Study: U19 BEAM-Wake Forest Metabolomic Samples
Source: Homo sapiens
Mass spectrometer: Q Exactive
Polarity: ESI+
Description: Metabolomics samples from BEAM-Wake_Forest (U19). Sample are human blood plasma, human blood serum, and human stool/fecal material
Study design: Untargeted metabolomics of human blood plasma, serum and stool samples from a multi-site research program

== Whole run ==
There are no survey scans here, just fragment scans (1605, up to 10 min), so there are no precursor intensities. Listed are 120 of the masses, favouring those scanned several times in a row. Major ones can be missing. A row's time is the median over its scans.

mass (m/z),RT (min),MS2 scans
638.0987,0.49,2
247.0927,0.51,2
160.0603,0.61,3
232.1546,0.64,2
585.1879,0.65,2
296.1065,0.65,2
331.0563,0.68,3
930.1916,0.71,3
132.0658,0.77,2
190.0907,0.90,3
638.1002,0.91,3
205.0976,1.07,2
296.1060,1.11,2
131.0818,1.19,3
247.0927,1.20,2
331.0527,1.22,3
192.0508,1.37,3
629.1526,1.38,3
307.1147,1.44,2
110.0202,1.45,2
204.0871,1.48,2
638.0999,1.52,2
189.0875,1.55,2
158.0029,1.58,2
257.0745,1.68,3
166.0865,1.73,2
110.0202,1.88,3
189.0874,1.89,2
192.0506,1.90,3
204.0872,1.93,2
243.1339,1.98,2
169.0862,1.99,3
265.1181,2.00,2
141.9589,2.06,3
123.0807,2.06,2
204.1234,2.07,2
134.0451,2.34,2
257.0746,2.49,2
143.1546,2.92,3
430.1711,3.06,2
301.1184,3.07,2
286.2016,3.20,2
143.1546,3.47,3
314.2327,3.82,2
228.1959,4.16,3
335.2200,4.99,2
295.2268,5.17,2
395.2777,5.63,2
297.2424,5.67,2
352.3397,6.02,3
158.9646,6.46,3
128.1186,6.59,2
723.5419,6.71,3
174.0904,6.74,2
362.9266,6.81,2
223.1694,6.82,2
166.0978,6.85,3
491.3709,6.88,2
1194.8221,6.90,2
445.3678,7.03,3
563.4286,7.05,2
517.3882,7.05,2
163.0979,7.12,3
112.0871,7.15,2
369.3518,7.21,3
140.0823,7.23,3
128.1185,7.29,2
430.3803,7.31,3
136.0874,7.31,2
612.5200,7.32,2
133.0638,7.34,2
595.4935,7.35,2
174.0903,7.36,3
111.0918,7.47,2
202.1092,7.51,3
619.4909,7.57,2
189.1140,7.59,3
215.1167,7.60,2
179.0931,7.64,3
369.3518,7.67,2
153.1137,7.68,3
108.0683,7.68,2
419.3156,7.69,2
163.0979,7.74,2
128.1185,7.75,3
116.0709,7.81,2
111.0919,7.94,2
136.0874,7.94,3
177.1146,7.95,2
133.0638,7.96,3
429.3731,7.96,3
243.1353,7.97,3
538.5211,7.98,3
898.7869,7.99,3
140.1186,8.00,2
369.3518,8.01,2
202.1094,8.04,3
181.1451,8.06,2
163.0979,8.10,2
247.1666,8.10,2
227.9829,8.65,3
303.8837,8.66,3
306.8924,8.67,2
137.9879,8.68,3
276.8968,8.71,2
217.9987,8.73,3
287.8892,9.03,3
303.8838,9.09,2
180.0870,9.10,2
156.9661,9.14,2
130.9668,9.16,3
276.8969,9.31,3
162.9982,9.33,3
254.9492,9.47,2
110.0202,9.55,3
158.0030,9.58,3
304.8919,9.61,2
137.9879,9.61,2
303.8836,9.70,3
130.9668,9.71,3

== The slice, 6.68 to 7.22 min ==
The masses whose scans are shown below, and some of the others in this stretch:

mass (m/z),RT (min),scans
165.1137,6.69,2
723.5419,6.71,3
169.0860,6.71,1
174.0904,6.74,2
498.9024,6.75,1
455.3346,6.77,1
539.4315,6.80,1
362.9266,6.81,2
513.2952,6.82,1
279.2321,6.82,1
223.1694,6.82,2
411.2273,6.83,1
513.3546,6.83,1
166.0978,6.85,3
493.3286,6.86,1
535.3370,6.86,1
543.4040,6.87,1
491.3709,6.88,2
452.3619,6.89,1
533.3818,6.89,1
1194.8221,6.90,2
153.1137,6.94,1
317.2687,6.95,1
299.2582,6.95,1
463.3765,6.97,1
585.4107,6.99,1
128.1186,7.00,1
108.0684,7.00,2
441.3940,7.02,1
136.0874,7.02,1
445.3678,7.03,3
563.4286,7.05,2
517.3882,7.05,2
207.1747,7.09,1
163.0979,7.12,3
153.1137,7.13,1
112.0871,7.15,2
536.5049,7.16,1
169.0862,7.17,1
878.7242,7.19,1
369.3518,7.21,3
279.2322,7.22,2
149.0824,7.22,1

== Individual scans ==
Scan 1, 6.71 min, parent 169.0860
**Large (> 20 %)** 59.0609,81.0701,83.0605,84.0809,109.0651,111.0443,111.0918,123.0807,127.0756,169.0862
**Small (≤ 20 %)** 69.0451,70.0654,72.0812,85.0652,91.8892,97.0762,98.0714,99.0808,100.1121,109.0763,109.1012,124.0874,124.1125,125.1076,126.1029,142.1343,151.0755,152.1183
Precursor loses H2O to 151.0755, C2H2O to 127.0756, CH2O2 to 123.0807, C2H4O2 to 109.0651. By mass alone: 127.0756 C7H11O2+, 124.0874 C6H10N3+, 123.0807 C8H11O+, 111.0918 C6H11N2+, 111.0443 C6H7O2+, 109.1012 C8H13+, 109.0763 C6H9N2+, 109.0651 C7H9O+, 99.0808 C6H11O+, 98.0714 C4H8N3+, 97.0762 C5H9N2+, 85.0652 C5H9O+, 81.0701 C6H9+, 59.0609 C2H7N2+. No formula scored well. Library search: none.

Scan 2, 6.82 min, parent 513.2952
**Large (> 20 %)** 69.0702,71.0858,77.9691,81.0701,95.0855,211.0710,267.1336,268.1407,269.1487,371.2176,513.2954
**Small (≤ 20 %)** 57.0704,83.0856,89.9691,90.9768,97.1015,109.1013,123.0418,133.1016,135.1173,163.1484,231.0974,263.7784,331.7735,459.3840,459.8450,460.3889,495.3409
By mass alone: 163.1484 C12H19+, 135.1173 C10H15+, 133.1016 C10H13+, 109.1013 C8H13+, 97.1015 C7H13+, 95.0855 C7H11+, 83.0856 C6H11+, 81.0701 C6H9+, 71.0858 C5H11+, 69.0702 C5H9+, 57.0704 C4H9+. No formula scored well. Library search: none.

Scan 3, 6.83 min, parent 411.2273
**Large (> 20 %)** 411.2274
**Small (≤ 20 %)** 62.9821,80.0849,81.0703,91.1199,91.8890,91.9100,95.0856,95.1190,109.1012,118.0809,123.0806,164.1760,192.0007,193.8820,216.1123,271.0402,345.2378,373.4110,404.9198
By mass alone: 123.0806 C8H11O+, 109.1012 C8H13+, 95.0856 C7H11+, 81.0703 C6H9+. No formula scored well. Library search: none.

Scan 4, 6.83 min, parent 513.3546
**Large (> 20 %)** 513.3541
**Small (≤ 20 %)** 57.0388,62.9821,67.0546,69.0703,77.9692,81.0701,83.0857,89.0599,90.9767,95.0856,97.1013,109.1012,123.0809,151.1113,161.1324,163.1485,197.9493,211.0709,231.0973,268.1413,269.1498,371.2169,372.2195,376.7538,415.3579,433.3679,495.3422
Ion formula probably C27H49N2O7+. A better scan would help confirm this.
Peak formulas, by exact mass: 67.0546: C5H7+; 69.0703: C5H9+; 81.0701: C6H9+; 83.0857: C6H11+; 95.0856: C7H11+; 97.1013: C7H13+; 109.1012: C8H13+; 123.0809: C8H11O+; 151.1113: C10H15O+; 161.1324: C12H17+; 163.1485: C12H19+; 211.0709: C9H11N2O4+; 231.0973: C9H15N2O5+; 268.1413: C13H20N2O4+•; 269.1498: C13H21N2O4+; 495.3422: C27H47N2O6+ (H2O lost); 513.3541: precursor

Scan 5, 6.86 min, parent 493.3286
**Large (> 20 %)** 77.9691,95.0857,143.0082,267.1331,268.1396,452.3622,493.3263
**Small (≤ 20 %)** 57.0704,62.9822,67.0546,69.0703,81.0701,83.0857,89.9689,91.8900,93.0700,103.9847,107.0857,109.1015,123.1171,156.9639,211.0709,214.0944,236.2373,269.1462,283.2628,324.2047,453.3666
By mass alone: 123.1171 C9H15+, 109.1015 C8H13+, 107.0857 C8H11+, 95.0857 C7H11+, 93.0700 C7H9+, 83.0857 C6H11+, 81.0701 C6H9+, 69.0703 C5H9+, 67.0546 C5H7+, 57.0704 C4H9+. No formula scored well. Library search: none.

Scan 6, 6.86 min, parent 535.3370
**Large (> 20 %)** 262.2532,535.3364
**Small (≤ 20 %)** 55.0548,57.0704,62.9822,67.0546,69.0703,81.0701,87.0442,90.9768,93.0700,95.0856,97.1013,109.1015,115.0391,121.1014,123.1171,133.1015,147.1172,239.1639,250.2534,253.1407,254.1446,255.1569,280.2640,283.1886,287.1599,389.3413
Ion formula probably C27H48N2NaO7+. This ion alone may not settle the call.
Peak formulas, by exact mass: 55.0548: C4H7+; 57.0704: C4H9+; 67.0546: C5H7+; 69.0703: C5H9+; 81.0701: C6H9+; 87.0442: C4H7O2+; 93.0700: C7H9+; 95.0856: C7H11+; 97.1013: C7H13+; 109.1015: C8H13+; 115.0391: C5H7O3+; 121.1014: C9H13+; 123.1171: C9H15+; 133.1015: C10H13+; 147.1172: C11H15+; 239.1639: C14H23O3+; 250.2534: C17H32N+; 255.1569: C12H24NaO4+; 262.2532: C18H32N+; 280.2640: C18H34NO+; 283.1886: C14H28NaO4+; 287.1599: C13H23N2O5+; 389.3413: C26H45O2+; 535.3364: precursor

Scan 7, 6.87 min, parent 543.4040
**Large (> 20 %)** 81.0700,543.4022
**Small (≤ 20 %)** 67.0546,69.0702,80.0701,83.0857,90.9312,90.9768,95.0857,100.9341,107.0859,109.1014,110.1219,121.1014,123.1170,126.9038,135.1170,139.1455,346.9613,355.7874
Ion formula probably C34H55O5+.
Peak formulas, by exact mass: 67.0546: C5H7+; 69.0702: C5H9+; 81.0700: C6H9+; 83.0857: C6H11+; 95.0857: C7H11+; 107.0859: C8H11+; 109.1014: C8H13+; 121.1014: C9H13+; 123.1170: C9H15+; 135.1170: C10H15+; 543.4022: precursor

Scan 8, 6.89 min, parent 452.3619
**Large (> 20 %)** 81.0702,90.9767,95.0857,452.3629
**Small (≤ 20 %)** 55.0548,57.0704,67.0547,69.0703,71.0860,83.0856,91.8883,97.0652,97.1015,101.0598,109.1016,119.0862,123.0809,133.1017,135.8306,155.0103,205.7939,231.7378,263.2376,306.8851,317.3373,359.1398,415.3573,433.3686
By mass alone: 133.1017 C10H13+, 123.0809 C8H11O+, 119.0862 C9H11+, 109.1016 C8H13+, 101.0598 C5H9O2+, 97.1015 C7H13+, 97.0652 C6H9O+, 95.0857 C7H11+, 83.0856 C6H11+, 81.0702 C6H9+, 71.0860 C5H11+, 69.0703 C5H9+, 67.0547 C5H7+, 57.0704 C4H9+, 55.0548 C4H7+. No formula scored well. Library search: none.

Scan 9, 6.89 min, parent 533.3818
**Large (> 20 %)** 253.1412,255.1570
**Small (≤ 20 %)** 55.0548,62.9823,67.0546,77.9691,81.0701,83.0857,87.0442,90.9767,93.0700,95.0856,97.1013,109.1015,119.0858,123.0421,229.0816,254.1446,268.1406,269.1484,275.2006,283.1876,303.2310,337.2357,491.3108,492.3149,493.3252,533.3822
Ion formula probably C30H54NaO6+.
Peak formulas, by exact mass: 55.0548: C4H7+; 67.0546: C5H7+; 81.0701: C6H9+; 83.0857: C6H11+; 87.0442: C4H7O2+; 93.0700: C7H9+; 95.0856: C7H11+; 97.1013: C7H13+; 109.1015: C8H13+; 119.0858: C9H11+; 123.0421: C5H8NaO2+; 253.1412: C12H22NaO4+; 255.1570: C12H24NaO4+; 275.2006: C18H27O2+; 283.1876: C14H28NaO4+; 303.2310: C18H32NaO2+; 337.2357: C18H34NaO4+; 533.3822: precursor

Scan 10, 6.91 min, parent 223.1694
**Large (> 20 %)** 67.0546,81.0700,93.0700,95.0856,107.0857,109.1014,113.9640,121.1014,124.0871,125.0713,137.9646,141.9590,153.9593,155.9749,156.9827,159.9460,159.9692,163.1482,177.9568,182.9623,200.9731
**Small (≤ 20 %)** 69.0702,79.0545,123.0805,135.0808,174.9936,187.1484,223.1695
Ion formula probably C14H23O2+. Much of the strong signal is not assigned to this ion.

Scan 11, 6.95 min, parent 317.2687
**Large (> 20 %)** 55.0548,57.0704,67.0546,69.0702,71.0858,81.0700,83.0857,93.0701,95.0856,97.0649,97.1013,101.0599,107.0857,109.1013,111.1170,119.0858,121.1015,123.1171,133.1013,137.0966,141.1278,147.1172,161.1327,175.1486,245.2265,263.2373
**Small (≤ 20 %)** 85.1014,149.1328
[M+H]+ of C18H36O4; probably 9,10-Dihydroxystearic acid, CCCCCCCCC(O)C(O)CCCCCCCC(=O)O or a near isomer.
Peak formulas, by exact mass: 55.0548: C4H7+; 57.0704: C4H9+; 67.0546: C5H7+; 69.0702: C5H9+; 71.0858: C5H11+; 81.0700: C6H9+; 83.0857: C6H11+; 85.1014: C6H13+; 93.0701: C7H9+; 95.0856: C7H11+; 97.0649: C6H9O+; 97.1013: C7H13+; 101.0599: C5H9O2+; 107.0857: C8H11+; 109.1013: C8H13+; 111.1170: C8H15+; 119.0858: C9H11+; 121.1015: C9H13+; 123.1171: C9H15+; 133.1013: C10H13+; 137.0966: C9H13O+; 141.1278: C9H17O+; 147.1172: C11H15+; 149.1328: C11H17+; 161.1327: C12H17+; 245.2265: C18H29+; 263.2373: C18H31O+ (3 H2O lost)

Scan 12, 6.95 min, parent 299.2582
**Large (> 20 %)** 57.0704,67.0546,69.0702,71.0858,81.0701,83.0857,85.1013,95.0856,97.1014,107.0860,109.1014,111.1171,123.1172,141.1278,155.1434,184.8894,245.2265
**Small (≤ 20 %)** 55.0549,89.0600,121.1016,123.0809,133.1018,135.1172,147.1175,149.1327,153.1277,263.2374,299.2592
Elutes with scan 11, and together they fit one molecule, C18H36O4, as [M+H]+ there and [M+H-H2O]+ here. The ion is then C18H35O3+.
Peak formulas, by exact mass: 55.0549: C4H7+; 57.0704: C4H9+; 67.0546: C5H7+; 69.0702: C5H9+; 71.0858: C5H11+; 81.0701: C6H9+; 83.0857: C6H11+; 85.1013: C6H13+; 95.0856: C7H11+; 97.1014: C7H13+; 107.0860: C8H11+; 109.1014: C8H13+; 111.1171: C8H15+; 121.1016: C9H13+; 123.0809: C8H11O+; 123.1172: C9H15+; 133.1018: C10H13+; 135.1172: C10H15+; 141.1278: C9H17O+; 147.1175: C11H15+; 149.1327: C11H17+; 153.1277: C10H17O+; 155.1434: C10H19O+; 245.2265: C18H29+ (3 H2O lost); 263.2374: C18H31O+ (2 H2O lost); 299.2592: precursor

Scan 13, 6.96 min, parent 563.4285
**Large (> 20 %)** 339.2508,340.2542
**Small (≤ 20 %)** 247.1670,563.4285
Ion formula probably C32H60NaO6+.
Peak formulas, by exact mass: 247.1670: C14H24NaO2+; 339.2508: C18H36NaO4+; 563.4285: precursor

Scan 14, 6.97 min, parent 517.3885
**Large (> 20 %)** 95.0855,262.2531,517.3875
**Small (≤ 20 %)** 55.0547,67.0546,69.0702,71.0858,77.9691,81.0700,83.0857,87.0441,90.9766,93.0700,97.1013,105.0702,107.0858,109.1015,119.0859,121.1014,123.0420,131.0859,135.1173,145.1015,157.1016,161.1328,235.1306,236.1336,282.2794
Ion formula probably C32H53O5+. A better scan would help confirm this.
Peak formulas, by exact mass: 55.0547: C4H7+; 67.0546: C5H7+; 69.0702: C5H9+; 71.0858: C5H11+; 81.0700: C6H9+; 83.0857: C6H11+; 87.0441: C4H7O2+; 93.0700: C7H9+; 95.0855: C7H11+; 97.1013: C7H13+; 105.0702: C8H9+; 107.0858: C8H11+; 109.1015: C8H13+; 119.0859: C9H11+; 121.1014: C9H13+; 131.0859: C10H11+; 135.1173: C10H15+; 145.1015: C11H13+; 157.1016: C12H13+; 161.1328: C12H17+; 517.3875: precursor

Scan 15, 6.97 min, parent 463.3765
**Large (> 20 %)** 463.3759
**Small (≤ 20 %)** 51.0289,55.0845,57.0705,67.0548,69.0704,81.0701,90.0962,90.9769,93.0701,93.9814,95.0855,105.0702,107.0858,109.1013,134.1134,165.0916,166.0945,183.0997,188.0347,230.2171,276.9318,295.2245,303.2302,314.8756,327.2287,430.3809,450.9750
By mass alone: 165.0916 C10H13O2+, 109.1013 C8H13+, 107.0858 C8H11+, 105.0702 C8H9+, 95.0855 C7H11+, 93.0701 C7H9+, 81.0701 C6H9+, 69.0704 C5H9+, 67.0548 C5H7+, 57.0705 C4H9+. No formula scored well. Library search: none.

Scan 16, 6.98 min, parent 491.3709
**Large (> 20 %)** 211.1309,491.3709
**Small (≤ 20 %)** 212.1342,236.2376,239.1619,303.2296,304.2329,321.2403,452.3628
No formula scored well. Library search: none.

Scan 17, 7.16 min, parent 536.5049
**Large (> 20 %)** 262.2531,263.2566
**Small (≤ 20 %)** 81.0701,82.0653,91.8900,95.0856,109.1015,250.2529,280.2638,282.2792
Tentatively the lipid Cer 34:2;O2 (C34H65NO3, [M+H]+).
Peak formulas, by exact mass: 81.0701: C6H9+; 95.0856: C7H11+; 250.2529: C17H32N+; 262.2531: C18H32N+; 280.2638: C18H34NO+; 282.2792: C18H36NO+

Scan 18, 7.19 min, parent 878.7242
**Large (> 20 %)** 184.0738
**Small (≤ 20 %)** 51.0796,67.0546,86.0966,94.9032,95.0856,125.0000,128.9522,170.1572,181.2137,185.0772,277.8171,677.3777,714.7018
By mass alone: 95.0856 C7H11+, 86.0966 C5H12N+. No formula scored well. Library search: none.

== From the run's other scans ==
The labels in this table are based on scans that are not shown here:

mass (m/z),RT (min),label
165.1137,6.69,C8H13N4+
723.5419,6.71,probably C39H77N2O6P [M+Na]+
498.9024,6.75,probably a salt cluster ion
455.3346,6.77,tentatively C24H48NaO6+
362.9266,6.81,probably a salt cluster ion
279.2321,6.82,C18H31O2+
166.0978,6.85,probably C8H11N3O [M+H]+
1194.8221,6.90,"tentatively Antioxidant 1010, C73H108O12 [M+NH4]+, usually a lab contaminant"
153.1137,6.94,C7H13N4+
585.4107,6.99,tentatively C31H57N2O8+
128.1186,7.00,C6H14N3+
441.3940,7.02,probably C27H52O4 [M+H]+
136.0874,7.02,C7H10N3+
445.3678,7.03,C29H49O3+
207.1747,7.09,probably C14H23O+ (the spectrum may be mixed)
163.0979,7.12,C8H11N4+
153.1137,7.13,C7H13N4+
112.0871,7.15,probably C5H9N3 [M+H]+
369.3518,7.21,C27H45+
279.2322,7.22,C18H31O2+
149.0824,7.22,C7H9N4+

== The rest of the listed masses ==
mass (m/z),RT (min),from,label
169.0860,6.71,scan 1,not assigned
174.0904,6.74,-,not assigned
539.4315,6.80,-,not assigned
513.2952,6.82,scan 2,not assigned
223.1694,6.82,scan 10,tentatively C14H23O2+ (the spectrum may be mixed)
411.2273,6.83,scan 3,not assigned
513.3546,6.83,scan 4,tentatively C27H49N2O7+
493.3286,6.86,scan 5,not assigned
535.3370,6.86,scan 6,tentatively C27H48N2NaO7+
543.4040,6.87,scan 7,tentatively C34H55O5+
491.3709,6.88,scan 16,not assigned
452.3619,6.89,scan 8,not assigned
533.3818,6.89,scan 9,tentatively C30H54NaO6+
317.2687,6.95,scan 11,"likely 9,10-Dihydroxystearic acid or an isomer, C18H36O4 [M+H]+"
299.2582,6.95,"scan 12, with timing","probably [M+H-H2O]+ of the molecule that gives 317.2687 (likely 9,10-Dihydroxystearic acid or an isomer)"
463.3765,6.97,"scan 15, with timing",probably [M+Na]+ of the molecule that gives 441.3940 (C27H52O4)
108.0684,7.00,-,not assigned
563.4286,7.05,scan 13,tentatively C32H60NaO6+
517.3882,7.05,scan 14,tentatively C32H53O5+
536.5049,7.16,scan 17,"tentatively Cer 34:2;O2, C34H65NO3 [M+H]+"
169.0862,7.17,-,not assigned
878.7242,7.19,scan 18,not assigned

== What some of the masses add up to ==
- At 6.95 min, 2 masses probably come from one molecule, likely 9,10-Dihydroxystearic acid or an isomer (C18H36O4): 317.2687 [M+H]+ and 299.2582 [M+H-H2O]+.
- At 7.02 min, 2 masses probably come from one molecule, C27H52O4: 441.3940 [M+H]+ and 463.3765 [M+Na]+.